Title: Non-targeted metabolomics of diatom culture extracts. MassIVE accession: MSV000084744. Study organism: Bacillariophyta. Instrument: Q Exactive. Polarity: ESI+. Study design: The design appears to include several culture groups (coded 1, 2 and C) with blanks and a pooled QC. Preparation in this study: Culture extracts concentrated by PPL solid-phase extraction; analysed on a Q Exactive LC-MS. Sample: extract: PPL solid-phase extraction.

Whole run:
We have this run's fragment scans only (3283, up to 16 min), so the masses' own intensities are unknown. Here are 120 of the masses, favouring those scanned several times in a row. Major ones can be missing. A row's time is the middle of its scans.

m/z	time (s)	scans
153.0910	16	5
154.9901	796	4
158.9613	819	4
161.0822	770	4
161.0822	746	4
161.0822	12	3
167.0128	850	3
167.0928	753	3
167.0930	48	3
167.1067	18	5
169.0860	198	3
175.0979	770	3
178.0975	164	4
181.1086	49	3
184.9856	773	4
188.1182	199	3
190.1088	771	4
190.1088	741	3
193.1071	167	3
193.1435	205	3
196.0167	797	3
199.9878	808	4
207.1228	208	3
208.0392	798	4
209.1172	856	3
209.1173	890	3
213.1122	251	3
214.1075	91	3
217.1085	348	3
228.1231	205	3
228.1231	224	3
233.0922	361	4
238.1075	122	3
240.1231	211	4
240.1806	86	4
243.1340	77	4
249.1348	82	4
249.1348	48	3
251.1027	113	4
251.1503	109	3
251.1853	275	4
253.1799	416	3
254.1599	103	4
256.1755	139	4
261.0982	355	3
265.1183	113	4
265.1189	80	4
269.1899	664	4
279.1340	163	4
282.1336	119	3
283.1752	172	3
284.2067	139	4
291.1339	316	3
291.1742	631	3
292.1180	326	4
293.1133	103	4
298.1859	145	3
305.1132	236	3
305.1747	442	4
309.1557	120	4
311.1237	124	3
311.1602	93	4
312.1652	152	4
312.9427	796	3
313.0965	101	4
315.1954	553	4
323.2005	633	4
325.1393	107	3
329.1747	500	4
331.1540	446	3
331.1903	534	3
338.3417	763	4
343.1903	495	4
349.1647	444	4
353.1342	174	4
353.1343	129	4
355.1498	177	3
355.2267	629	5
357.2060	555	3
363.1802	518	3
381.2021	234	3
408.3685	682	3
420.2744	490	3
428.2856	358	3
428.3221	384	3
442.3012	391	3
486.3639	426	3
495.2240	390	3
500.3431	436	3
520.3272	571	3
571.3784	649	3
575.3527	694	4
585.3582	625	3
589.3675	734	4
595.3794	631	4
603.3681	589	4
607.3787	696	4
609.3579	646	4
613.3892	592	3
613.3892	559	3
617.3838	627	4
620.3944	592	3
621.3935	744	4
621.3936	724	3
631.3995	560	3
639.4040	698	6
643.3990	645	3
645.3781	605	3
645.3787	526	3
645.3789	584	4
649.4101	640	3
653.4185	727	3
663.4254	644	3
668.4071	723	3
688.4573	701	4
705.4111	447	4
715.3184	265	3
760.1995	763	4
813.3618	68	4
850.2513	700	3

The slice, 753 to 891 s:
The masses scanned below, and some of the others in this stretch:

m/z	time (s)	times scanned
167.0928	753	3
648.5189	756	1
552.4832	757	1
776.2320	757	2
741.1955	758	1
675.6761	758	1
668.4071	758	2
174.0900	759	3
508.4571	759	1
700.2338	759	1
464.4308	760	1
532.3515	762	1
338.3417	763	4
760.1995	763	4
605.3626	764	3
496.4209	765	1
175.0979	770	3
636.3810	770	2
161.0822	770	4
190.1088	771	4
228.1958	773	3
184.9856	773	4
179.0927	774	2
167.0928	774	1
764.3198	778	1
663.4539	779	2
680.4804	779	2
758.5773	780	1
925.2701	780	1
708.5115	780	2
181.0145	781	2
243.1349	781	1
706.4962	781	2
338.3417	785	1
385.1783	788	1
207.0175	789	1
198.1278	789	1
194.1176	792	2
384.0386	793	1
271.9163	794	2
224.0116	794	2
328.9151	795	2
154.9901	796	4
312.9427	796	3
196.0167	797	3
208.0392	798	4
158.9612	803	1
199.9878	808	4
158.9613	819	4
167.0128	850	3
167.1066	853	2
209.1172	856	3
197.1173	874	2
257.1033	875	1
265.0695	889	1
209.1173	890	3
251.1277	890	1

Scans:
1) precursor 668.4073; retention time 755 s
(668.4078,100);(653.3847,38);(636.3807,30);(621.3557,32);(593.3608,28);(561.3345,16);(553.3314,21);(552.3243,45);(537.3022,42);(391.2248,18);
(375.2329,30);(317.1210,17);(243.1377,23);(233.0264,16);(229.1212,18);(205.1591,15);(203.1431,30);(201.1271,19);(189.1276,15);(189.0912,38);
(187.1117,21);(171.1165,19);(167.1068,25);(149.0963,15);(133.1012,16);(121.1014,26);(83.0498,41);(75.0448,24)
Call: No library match. Formula: undetermined. Precursor loses CH4O to 636.3807. Small ions: 171.1165 C13H15+, 167.1068 C10H15O2+.

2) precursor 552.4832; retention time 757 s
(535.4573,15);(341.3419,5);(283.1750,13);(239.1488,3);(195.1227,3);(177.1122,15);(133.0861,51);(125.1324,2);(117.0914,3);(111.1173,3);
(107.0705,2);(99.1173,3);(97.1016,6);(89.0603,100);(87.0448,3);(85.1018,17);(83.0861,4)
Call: Tentatively CCCCCCCCCCCCCCCCCCOCCOCCOCCOCCOCCOCCO or a related isomer (C30H62O7, [M+NH4]+). Likely class: Organooxygen compounds.
Peak assignments: m/z 83.0861 C6H11+ | m/z 85.1018 C6H13+ | m/z 97.1016 C7H13+ | m/z 283.1750 C12H27O7+ | m/z 535.4573 C30H63O7+

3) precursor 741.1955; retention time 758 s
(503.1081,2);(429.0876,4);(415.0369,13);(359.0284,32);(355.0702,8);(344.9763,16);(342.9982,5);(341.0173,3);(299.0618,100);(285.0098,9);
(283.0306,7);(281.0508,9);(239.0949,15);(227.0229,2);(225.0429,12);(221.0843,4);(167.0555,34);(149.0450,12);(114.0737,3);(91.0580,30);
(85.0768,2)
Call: Reads as siloxane background ion.

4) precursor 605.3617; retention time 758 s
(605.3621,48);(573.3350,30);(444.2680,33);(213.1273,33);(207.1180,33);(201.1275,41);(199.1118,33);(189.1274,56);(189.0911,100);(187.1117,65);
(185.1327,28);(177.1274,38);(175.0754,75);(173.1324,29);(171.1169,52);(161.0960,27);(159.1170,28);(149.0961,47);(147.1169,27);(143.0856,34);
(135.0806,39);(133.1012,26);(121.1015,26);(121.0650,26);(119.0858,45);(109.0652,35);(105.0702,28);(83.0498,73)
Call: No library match. Formula: undetermined. Precursor loses CH4O to 573.3350. Small ions: 173.1324 C13H17+, 171.1169 C13H15+, 159.1170 C12H15+, 147.1169 C11H15+, 143.0856 C11H11+, 121.0650 C8H9O+, 119.0858 C9H11+, 109.0652 C7H9O+, 105.0702 C8H9+.

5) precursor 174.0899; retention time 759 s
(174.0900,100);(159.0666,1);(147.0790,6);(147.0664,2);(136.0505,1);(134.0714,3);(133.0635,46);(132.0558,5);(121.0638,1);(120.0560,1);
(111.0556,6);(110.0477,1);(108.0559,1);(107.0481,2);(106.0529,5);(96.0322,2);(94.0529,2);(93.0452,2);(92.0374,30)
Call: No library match. Formula: undetermined. Precursor loses HCN to 147.0790. Small ions: 147.0664 C7H7N4+, 134.0714 C7H8N3+, 132.0558 C7H6N3+.

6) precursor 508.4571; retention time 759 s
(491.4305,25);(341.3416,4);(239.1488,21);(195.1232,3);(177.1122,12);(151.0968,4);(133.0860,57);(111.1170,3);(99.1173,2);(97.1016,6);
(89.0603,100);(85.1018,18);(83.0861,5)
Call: Tentatively 2-[2-[2-[2-(2-octadecoxyethoxy)ethoxy]ethoxy]ethoxy]ethanol, CCCCCCCCCCCCCCCCCCOCCOCCOCCOCCOCCO or a related isomer (C28H58O6, [M+NH4]+).
Peak assignments: m/z 83.0861 C6H11+ | m/z 85.1018 C6H13+ | m/z 97.1016 C7H13+ | m/z 151.0968 C6H15O4+ | m/z 239.1488 C10H23O6+ | m/z 491.4305 C28H59O6+

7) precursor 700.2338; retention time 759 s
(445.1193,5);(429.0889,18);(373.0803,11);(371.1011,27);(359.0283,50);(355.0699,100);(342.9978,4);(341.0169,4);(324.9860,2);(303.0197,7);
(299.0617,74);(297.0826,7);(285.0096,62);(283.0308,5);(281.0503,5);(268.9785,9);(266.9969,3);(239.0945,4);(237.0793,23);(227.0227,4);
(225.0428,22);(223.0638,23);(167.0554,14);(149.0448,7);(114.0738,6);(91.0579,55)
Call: Reads as siloxane background ion.

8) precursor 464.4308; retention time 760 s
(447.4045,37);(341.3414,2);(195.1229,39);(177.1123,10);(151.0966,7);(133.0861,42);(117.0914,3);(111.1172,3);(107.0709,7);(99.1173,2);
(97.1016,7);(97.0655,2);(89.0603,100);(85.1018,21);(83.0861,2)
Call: Tentatively 2-[2-[2-(2-octadecoxyethoxy)ethoxy]ethoxy]ethanol, CCCCCCCCCCCCCCCCCCOCCOCCOCCOCCO or a related isomer (C26H54O5, [M+NH4]+). Likely class: Organooxygen compounds.
Peak assignments: m/z 85.1018 C6H13+ | m/z 97.1016 C7H13+ | m/z 107.0709 C4H11O3+ | m/z 151.0966 C6H15O4+ | m/z 195.1229 C8H19O5+ | m/z 447.4045 C26H55O5+

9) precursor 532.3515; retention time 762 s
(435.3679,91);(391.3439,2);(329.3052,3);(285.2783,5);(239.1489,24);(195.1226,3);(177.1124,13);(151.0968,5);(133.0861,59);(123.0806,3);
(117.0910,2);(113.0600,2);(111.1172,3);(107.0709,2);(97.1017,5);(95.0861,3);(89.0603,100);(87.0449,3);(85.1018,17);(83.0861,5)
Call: Tentatively CCCCCCCCCCCCCCOCCOCCOCCOCCOCCOS(=O)(=O)O or a related isomer (C24H50O9S, [M+NH4]+).
Peak assignments: m/z 83.0861 C6H11+ | m/z 85.1018 C6H13+ | m/z 89.0603 C4H9O2+ | m/z 97.1017 C7H13+ | m/z 151.0968 C6H15O4+ | m/z 177.1124 C8H17O4+ | m/z 239.1489 C10H23O6+ | m/z 285.2783 C18H37O2+ | m/z 435.3679 C24H51O6+

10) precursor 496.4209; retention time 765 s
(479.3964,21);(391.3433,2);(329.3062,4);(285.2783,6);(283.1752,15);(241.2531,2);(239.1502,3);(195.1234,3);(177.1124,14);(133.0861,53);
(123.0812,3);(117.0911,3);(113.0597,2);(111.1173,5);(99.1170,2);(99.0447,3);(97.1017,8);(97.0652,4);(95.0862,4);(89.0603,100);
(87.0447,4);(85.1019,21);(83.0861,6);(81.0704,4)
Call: Tentatively 3,6,9,12,15,18-Hexaoxadotriacontan-1-ol, CCCCCCCCCCCCCCOCCOCCOCCOCCOCCOCCO or a related isomer (C26H54O7, [M+NH4]+).
Chance of each structure for C26H54O7 [M+NH4]+: 3,6,9,12,15,18-Hexaoxadotriacontan-1-ol, CCCCCCCCCCCCCCOCCOCCOCCOCCOCCOCCO: 0.35 | not listed: 0.65
Peak assignments: m/z 83.0861 C6H11+ | m/z 85.1019 C6H13+ | m/z 87.0447 C4H7O2+ | m/z 95.0862 C7H11+ | m/z 97.0652 C6H9O+ | m/z 97.1017 C7H13+ | m/z 111.1173 C8H15+ | m/z 283.1752 C12H27O7+

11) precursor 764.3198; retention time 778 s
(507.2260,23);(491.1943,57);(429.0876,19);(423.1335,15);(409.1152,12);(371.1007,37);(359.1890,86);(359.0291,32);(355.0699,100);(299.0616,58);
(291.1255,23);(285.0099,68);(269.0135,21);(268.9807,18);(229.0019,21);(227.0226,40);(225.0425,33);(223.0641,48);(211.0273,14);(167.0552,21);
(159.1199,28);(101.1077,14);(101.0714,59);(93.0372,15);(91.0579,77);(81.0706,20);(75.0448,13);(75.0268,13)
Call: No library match. Formula: undetermined. Small ions: 101.1077 C5H13N2+, 101.0714 C4H9N2O+.

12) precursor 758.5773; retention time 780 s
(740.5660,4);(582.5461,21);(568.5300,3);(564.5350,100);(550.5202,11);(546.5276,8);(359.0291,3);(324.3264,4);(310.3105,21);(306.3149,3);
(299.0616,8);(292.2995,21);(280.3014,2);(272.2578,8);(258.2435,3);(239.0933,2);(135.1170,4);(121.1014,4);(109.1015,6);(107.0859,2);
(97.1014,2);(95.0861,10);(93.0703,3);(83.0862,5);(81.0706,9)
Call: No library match. Formula: undetermined. Precursor loses C6H8O6 to 582.5461. Small ions: 109.1015 C8H13+, 95.0861 C7H11+.

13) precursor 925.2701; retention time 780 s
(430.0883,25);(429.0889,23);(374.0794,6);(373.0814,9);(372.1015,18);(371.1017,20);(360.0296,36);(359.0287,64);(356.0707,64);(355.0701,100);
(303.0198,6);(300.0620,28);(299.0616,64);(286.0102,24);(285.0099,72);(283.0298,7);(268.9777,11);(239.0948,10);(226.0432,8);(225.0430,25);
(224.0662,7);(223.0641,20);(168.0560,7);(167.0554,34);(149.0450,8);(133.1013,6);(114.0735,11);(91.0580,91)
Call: Reads as siloxane background ion.

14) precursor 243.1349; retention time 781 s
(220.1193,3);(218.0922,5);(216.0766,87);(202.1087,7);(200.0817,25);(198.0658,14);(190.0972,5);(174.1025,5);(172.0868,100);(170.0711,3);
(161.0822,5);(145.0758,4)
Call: Tentative composition C12H15N6+. This ion alone may not settle the call.
Peak assignments: m/z 161.0822 C8H9N4+ | m/z 172.0868 C10H10N3+ | m/z 174.1025 C10H12N3+ | m/z 200.0817 C9H8N6+• | m/z 202.1087 C10H12N5+

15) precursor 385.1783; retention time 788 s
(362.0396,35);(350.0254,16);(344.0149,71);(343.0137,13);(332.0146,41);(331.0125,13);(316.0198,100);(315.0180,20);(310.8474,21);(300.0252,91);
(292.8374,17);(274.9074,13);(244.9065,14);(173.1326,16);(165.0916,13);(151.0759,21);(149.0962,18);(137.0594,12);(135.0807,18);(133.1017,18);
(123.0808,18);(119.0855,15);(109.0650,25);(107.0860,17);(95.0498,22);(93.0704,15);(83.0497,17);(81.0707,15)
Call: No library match. Formula: undetermined. Small ions: 173.1326 C13H17+, 165.0916 C10H13O2+, 151.0759 C9H11O2+, 119.0855 C9H11+, 109.0650 C7H9O+, 107.0860 C8H11+, 93.0704 C7H9+.

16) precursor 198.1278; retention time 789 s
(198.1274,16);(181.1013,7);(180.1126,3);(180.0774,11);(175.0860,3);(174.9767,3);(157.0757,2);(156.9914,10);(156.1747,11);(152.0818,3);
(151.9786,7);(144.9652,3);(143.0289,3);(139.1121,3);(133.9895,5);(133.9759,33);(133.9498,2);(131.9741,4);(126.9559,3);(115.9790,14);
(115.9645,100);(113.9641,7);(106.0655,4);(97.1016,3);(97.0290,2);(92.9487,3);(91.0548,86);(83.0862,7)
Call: Composition C14H16N+; not identified further. Much of the strong signal is not assigned to this ion.

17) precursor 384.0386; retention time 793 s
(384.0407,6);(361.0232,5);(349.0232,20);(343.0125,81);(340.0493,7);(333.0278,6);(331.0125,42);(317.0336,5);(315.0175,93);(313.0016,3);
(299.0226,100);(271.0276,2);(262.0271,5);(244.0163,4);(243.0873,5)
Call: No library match. Ranked ion formulas (unconfirmed): C18H11ClN3O5+, score 0.12.

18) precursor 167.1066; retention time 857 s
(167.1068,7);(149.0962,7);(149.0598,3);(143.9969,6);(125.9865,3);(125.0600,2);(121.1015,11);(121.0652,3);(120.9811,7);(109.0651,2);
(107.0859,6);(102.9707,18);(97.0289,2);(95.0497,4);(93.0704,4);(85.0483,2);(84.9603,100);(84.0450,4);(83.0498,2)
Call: C10H15O2+; most likely C10H14O2 as [M+H]+. No structure assigned. Much of the strong signal is not assigned to this ion.

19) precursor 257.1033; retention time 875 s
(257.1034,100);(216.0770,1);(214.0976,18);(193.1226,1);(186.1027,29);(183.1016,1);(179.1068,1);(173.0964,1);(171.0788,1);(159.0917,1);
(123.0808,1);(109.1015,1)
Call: [M+H]+ of C13H12N4O2; best candidate, uncertain: Lumiflavin, Cc1cc2nc3c(O)nc(=O)nc-3n(C)c2cc1C.
Chance of each structure for C13H12N4O2 [M+H]+: Lumiflavin, Cc1cc2nc3c(O)nc(=O)nc-3n(C)c2cc1C: 0.55 | not listed: 0.45
Peak assignments: m/z 186.1027 C11H12N3+ | m/z 214.0976 C12H12N3O+ | m/z 216.0770 C11H10N3O2+ | m/z 257.1034 precursor

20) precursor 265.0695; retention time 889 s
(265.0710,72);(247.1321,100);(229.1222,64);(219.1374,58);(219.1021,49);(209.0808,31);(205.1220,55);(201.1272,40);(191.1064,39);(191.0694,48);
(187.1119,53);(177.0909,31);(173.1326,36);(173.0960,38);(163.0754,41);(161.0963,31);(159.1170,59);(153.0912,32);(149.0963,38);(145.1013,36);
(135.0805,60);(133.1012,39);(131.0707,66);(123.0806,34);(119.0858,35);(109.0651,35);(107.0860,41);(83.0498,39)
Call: Composition C12H10N4NaO2+; not identified further. This ion alone may not settle the call. Much of the strong signal is not assigned to this ion.

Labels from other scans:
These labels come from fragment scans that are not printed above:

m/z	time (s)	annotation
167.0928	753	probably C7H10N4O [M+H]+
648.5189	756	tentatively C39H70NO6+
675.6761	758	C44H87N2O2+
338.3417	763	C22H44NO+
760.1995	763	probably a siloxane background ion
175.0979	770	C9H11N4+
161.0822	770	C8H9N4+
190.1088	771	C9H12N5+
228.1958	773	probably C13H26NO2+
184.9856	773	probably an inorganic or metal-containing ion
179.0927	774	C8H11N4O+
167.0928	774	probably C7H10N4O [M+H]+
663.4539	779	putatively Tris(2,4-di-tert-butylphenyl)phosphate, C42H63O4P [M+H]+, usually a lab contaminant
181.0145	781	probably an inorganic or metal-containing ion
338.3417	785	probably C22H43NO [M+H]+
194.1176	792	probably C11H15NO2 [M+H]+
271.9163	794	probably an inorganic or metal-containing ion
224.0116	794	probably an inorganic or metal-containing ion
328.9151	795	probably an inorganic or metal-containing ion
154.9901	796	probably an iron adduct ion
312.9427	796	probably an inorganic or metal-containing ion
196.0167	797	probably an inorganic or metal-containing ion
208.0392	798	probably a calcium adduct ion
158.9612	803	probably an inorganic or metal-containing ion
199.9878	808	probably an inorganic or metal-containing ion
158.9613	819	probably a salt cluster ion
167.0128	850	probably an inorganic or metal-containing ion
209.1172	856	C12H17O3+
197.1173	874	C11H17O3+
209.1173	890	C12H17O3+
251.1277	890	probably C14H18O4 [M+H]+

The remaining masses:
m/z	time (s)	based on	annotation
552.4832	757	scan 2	tentatively CCCCCCCCCCCCCCCCCCOCCOCCOCCOCCOCCOCCO or an isomer, C30H62O7 [M+NH4]+, usually a lab contaminant
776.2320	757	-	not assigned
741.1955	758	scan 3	probably a siloxane background ion
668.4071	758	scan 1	not assigned
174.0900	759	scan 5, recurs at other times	not assigned (perhaps background, or a peak's tail)
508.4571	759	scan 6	tentatively 2-[2-[2-[2-(2-octadecoxyethoxy)ethoxy]ethoxy]ethoxy]ethanol or an isomer, C28H58O6 [M+NH4]+, usually a lab contaminant
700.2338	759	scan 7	probably a siloxane background ion
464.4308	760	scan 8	tentatively 2-[2-[2-(2-octadecoxyethoxy)ethoxy]ethoxy]ethanol or an isomer, C26H54O5 [M+NH4]+, usually a lab contaminant
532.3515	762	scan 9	tentatively CCCCCCCCCCCCCCOCCOCCOCCOCCOCCOS(=O)(=O)O or an isomer, C24H50O9S [M+NH4]+, usually a lab contaminant
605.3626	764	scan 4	not assigned
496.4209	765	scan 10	tentatively 3,6,9,12,15,18-Hexaoxadotriacontan-1-ol or an isomer, C26H54O7 [M+NH4]+, usually a lab contaminant
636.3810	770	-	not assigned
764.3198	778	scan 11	not assigned
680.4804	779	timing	probably [M+NH4]+ of the molecule that gives 663.4539 (putatively Tris(2,4-di-tert-butylphenyl)phosphate), usually a lab contaminant
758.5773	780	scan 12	not assigned
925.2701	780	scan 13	probably a siloxane background ion
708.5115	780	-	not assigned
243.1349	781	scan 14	tentatively C12H15N6+
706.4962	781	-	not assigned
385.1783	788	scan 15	not assigned
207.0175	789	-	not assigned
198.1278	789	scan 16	probably C14H16N+ (the spectrum may be mixed)
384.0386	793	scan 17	not assigned
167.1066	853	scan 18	probably C10H14O2 [M+H]+ (the spectrum may be mixed)
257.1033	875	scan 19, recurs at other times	tentatively Lumiflavin, C13H12N4O2 [M+H]+ (perhaps background, or a peak's tail)
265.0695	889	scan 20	probably C12H10N4NaO2+ (the spectrum may be mixed)

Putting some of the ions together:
- At 779 s, 2 masses probably come from one molecule, putatively Tris(2,4-di-tert-butylphenyl)phosphate (C42H63O4P), usually a lab contaminant: 663.4539 [M+H]+ and 680.4804 [M+NH4]+.